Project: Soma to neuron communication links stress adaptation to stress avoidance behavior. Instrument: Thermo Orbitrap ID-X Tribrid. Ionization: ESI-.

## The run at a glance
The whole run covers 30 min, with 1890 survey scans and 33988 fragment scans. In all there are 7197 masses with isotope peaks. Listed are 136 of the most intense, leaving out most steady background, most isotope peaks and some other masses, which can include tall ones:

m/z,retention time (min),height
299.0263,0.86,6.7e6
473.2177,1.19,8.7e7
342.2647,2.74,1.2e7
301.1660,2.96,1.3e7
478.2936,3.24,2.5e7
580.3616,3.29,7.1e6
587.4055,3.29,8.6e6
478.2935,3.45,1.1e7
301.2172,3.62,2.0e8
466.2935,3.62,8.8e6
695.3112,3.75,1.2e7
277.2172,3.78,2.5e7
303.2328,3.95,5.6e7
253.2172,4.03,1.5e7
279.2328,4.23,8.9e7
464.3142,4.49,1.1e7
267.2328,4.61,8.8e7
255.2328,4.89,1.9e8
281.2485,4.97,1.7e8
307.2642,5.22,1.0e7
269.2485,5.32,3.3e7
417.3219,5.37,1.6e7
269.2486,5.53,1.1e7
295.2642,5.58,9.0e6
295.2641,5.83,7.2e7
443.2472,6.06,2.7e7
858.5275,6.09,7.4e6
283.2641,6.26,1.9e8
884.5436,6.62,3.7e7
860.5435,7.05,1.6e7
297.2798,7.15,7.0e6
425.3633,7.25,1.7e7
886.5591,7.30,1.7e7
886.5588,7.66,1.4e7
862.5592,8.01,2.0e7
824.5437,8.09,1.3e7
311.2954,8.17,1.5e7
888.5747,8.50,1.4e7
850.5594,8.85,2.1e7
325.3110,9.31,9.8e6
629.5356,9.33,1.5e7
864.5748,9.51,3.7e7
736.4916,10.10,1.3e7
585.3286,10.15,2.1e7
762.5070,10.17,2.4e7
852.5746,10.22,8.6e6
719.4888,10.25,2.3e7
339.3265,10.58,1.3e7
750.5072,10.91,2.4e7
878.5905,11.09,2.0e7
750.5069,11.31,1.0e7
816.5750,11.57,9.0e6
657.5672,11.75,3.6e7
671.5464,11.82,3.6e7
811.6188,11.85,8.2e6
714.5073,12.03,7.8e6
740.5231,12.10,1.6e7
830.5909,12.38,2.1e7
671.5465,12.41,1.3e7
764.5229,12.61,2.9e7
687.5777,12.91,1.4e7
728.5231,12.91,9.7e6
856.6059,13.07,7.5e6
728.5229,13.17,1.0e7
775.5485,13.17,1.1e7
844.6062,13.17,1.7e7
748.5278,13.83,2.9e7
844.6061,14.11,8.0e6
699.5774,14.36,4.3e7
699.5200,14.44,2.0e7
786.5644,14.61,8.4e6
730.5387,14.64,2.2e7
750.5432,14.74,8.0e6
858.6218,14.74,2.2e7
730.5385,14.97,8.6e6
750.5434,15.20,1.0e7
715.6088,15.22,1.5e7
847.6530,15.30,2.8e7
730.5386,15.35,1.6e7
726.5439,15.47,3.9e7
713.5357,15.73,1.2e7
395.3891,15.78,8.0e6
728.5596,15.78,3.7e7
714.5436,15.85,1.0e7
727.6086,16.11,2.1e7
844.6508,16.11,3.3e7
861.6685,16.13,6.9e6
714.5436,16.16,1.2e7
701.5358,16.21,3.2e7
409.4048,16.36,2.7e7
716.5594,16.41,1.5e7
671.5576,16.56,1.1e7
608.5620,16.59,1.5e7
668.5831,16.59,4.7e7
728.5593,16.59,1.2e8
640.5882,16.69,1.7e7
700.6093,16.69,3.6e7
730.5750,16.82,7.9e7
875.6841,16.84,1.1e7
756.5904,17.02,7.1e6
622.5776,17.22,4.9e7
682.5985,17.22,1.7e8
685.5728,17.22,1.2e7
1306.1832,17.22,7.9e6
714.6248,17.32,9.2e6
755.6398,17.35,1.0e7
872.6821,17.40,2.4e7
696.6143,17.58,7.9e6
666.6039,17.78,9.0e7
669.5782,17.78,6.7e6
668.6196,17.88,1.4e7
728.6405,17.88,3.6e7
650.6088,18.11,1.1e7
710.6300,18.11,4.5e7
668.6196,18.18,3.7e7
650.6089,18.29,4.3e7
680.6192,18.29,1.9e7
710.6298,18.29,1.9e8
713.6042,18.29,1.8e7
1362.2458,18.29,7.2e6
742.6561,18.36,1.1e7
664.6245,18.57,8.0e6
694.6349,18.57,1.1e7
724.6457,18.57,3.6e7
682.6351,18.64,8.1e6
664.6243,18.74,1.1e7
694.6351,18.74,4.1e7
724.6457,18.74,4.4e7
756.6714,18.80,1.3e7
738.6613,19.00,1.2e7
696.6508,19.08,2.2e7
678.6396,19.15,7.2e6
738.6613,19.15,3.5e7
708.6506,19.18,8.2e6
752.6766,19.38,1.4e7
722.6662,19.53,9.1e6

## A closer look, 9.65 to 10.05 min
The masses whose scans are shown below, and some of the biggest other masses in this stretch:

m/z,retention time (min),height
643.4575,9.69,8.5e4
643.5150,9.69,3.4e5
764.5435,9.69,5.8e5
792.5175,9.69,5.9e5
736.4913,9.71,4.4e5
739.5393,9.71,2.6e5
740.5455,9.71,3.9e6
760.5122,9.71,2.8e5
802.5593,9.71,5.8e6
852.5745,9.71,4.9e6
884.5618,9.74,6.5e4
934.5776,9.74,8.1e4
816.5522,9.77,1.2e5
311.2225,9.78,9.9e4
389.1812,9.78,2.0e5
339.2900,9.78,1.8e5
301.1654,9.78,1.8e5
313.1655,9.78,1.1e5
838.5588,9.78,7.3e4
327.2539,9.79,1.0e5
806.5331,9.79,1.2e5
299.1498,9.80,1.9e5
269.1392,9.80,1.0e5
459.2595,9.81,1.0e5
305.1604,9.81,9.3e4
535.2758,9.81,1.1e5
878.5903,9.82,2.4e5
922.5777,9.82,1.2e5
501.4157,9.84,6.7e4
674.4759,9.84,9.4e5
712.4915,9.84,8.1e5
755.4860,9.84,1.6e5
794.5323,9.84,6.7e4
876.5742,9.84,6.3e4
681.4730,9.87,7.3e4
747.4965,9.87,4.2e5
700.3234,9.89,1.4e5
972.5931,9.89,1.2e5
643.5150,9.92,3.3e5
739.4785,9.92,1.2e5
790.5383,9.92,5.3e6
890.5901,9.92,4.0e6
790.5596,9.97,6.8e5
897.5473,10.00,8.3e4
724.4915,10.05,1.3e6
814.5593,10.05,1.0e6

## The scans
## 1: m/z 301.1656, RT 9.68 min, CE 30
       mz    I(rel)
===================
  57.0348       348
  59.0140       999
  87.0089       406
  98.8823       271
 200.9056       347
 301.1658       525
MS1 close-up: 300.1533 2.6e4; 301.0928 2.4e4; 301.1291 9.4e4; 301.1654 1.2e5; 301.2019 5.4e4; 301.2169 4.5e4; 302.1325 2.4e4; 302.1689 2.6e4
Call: The ion is C15H25O6-.
Peak assignments: 57.0348 C3H5O-; 59.0140 C2H3O2-; 87.0089 C3H3O3-; 301.1658 C15H25O6- (precursor)

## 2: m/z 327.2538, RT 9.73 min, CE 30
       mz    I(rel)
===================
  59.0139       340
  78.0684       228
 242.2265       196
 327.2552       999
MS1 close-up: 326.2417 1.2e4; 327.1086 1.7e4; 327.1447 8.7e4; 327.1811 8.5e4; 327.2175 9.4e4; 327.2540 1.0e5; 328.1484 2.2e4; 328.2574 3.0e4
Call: Tentative composition C19H35O4-. The spectrum may be mixed.

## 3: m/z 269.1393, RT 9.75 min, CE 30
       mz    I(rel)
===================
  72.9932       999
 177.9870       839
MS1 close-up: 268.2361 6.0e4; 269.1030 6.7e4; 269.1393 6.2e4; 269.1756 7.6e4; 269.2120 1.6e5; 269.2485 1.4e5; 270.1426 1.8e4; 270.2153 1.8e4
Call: Tentative composition C14H21O5-. This scan alone may not settle the call. The spectrum may be mixed.
Peak assignments: 72.9932 C2HO3-

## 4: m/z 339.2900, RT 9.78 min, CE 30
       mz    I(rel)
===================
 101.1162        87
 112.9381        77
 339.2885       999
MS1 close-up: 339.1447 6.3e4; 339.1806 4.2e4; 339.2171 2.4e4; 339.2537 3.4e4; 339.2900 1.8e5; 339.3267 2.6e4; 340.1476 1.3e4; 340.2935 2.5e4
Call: Tentative composition C21H39O3-. This scan alone may not settle the call. The spectrum may be mixed.

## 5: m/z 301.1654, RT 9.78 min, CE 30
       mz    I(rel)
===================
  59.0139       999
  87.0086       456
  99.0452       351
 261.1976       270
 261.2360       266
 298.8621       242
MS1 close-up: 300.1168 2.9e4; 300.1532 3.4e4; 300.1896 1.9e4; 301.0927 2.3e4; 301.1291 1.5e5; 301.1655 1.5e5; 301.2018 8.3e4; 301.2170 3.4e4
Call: The ion is C15H25O6-.
Peak assignments: 59.0139 C2H3O2-; 87.0086 C3H3O3-; 99.0452 C5H7O2-

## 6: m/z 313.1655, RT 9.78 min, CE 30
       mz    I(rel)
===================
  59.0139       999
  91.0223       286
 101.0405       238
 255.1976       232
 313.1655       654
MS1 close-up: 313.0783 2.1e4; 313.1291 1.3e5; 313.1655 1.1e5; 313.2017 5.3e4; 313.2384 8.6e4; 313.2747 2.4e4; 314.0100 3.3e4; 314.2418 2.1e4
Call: Tentative composition C16H25O6-. This scan alone may not settle the call. The spectrum may be mixed.
Peak assignments: 59.0139 C2H3O2-; 101.0405 C8H5-; 313.1655 C16H25O6- (precursor)

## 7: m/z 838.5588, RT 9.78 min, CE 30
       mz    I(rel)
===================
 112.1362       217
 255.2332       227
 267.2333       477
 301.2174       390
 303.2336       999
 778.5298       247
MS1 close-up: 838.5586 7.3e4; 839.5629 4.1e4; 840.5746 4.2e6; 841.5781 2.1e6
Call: The ion is C46H81NO10P-.
Peak assignments: 255.2332 C16H31O2-; 267.2333 C17H31O2-; 301.2174 C20H29O2-; 303.2336 C20H31O2-

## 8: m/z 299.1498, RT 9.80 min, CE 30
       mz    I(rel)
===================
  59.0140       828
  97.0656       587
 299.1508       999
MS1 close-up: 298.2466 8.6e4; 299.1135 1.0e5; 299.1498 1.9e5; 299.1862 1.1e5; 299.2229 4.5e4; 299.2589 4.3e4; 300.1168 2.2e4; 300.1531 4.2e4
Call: The ion is C15H23O6-. Another ion of the same compound would help confirm this.
Peak assignments: 59.0140 C2H3O2-; 97.0656 C6H9O-; 299.1508 C15H23O6- (precursor)

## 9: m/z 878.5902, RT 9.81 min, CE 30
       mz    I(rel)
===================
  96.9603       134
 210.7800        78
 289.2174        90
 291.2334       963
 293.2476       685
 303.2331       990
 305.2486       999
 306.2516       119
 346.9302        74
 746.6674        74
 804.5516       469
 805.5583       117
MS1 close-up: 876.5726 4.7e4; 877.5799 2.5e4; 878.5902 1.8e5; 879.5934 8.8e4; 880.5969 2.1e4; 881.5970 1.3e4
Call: Lipid: PC 39:6 (C47H82NO8P, [M+CH3COO]-).
Peak assignments: 289.2174 C19H29O2-; 291.2334 C19H31O2-; 293.2476 C19H33O2-; 303.2331 C20H31O2-; 305.2486 C20H33O2-

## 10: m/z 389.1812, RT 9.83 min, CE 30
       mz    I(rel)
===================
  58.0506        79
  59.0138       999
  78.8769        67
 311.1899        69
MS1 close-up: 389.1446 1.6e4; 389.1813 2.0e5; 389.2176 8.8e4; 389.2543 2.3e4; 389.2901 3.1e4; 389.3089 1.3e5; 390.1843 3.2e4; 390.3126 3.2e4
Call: The ion is C18H29O9-.
Peak assignments: 59.0138 C2H3O2-

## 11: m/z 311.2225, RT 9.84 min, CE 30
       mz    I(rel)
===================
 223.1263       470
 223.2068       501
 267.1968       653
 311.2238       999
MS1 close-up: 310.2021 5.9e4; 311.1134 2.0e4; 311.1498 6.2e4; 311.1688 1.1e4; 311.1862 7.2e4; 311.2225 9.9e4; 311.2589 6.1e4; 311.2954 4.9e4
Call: The ion is C18H31O4-.
Peak assignments: 223.2068 C15H27O- (C3H4O3 lost); 267.1968 C16H27O3- (C2H4O lost); 311.2238 C18H31O4- (precursor)

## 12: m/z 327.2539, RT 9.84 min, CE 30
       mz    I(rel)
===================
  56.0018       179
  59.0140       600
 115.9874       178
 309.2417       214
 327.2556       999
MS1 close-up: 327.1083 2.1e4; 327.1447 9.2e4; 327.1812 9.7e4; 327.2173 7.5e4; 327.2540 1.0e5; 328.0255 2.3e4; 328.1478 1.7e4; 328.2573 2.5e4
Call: The ion is C19H35O4-.
Peak assignments: 59.0140 C2H3O2-; 327.2556 C19H35O4- (precursor)

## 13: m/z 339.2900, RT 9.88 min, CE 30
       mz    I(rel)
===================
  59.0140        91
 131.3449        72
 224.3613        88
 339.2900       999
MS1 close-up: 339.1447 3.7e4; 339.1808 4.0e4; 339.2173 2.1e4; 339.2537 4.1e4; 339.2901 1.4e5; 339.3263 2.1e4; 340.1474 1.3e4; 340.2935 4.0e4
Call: The ion is C21H39O3-. This scan alone may not settle the call. The spectrum may be mixed.

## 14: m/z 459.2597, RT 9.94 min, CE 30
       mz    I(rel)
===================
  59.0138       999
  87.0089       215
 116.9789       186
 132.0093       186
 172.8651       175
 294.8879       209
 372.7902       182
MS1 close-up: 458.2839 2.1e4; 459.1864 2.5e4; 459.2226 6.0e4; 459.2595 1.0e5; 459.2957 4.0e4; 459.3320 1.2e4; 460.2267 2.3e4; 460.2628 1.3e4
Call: Tentative composition C23H39O9-. This scan alone may not settle the call. The spectrum may be mixed.
Peak assignments: 59.0138 C2H3O2-; 87.0089 C3H3O3-

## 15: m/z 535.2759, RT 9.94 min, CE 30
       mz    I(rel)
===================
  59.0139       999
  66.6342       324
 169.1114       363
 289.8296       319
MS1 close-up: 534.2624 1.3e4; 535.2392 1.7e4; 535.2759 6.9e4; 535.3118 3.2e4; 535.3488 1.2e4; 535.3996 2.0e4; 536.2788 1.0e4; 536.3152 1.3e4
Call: Tentative composition C25H43O12-. Another ion of the same compound would help confirm this. Some main peaks are unassigned, so the spectrum may be mixed. The spectrum may be mixed.

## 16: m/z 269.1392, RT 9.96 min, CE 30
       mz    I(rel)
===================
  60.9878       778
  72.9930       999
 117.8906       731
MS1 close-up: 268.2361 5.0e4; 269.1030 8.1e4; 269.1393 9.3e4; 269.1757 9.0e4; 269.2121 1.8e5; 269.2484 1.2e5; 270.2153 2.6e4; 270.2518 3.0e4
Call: Tentative composition C14H21O5-. The spectrum may be mixed.

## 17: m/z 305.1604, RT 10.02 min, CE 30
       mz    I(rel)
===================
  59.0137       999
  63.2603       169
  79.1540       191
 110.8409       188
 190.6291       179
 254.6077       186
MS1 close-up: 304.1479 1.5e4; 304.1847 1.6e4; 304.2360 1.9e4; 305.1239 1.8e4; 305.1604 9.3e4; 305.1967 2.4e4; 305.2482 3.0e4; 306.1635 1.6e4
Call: Tentative composition C14H25O7-. This scan alone may not settle the call.
Peak assignments: 59.0137 C2H3O2-

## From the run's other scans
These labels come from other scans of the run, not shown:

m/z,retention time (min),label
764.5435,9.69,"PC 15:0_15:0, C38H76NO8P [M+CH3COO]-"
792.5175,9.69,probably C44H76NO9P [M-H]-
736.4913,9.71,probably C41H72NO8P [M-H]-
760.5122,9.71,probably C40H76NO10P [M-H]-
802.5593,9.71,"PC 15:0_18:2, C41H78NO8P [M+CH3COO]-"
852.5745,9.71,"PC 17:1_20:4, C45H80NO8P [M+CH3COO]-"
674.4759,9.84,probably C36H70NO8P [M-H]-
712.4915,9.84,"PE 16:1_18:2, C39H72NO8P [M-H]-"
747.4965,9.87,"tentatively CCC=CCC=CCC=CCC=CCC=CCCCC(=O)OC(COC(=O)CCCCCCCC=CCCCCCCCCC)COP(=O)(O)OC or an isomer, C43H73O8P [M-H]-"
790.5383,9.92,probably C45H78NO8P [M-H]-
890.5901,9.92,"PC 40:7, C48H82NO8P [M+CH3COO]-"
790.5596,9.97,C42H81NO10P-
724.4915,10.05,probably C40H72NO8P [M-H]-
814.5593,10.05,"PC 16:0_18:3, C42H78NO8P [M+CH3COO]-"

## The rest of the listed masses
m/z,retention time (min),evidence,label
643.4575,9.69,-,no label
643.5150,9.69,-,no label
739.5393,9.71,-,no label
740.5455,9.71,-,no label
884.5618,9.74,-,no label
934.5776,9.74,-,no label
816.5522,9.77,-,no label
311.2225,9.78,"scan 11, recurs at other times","C18H31O4- (perhaps background, or a peak's tail)"
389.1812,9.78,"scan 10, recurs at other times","C18H29O9- (perhaps background, or a peak's tail)"
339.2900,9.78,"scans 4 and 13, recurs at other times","tentatively C21H39O3- (the spectrum may be mixed) (perhaps background, or a peak's tail)"
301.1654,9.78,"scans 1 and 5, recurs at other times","C15H25O6- (perhaps background, or a peak's tail)"
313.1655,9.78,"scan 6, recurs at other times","tentatively C16H25O6- (the spectrum may be mixed) (perhaps background, or a peak's tail)"
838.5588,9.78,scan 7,C46H81NO10P-
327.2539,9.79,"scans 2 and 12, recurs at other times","tentatively C19H35O4- (the spectrum may be mixed) (perhaps background, or a peak's tail)"
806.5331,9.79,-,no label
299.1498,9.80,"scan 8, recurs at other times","probably C15H23O6- (perhaps background, or a peak's tail)"
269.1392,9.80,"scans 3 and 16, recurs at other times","tentatively C14H21O5- (the spectrum may be mixed) (perhaps background, or a peak's tail)"
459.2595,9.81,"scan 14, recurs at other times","tentatively C23H39O9- (the spectrum may be mixed) (perhaps background, or a peak's tail)"
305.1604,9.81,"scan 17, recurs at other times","tentatively C14H25O7- (perhaps background, or a peak's tail)"
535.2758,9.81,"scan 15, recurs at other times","tentatively C25H43O12- (the spectrum may be mixed) (perhaps background, or a peak's tail)"
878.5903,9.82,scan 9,"PC 39:6, C47H82NO8P [M+CH3COO]-"
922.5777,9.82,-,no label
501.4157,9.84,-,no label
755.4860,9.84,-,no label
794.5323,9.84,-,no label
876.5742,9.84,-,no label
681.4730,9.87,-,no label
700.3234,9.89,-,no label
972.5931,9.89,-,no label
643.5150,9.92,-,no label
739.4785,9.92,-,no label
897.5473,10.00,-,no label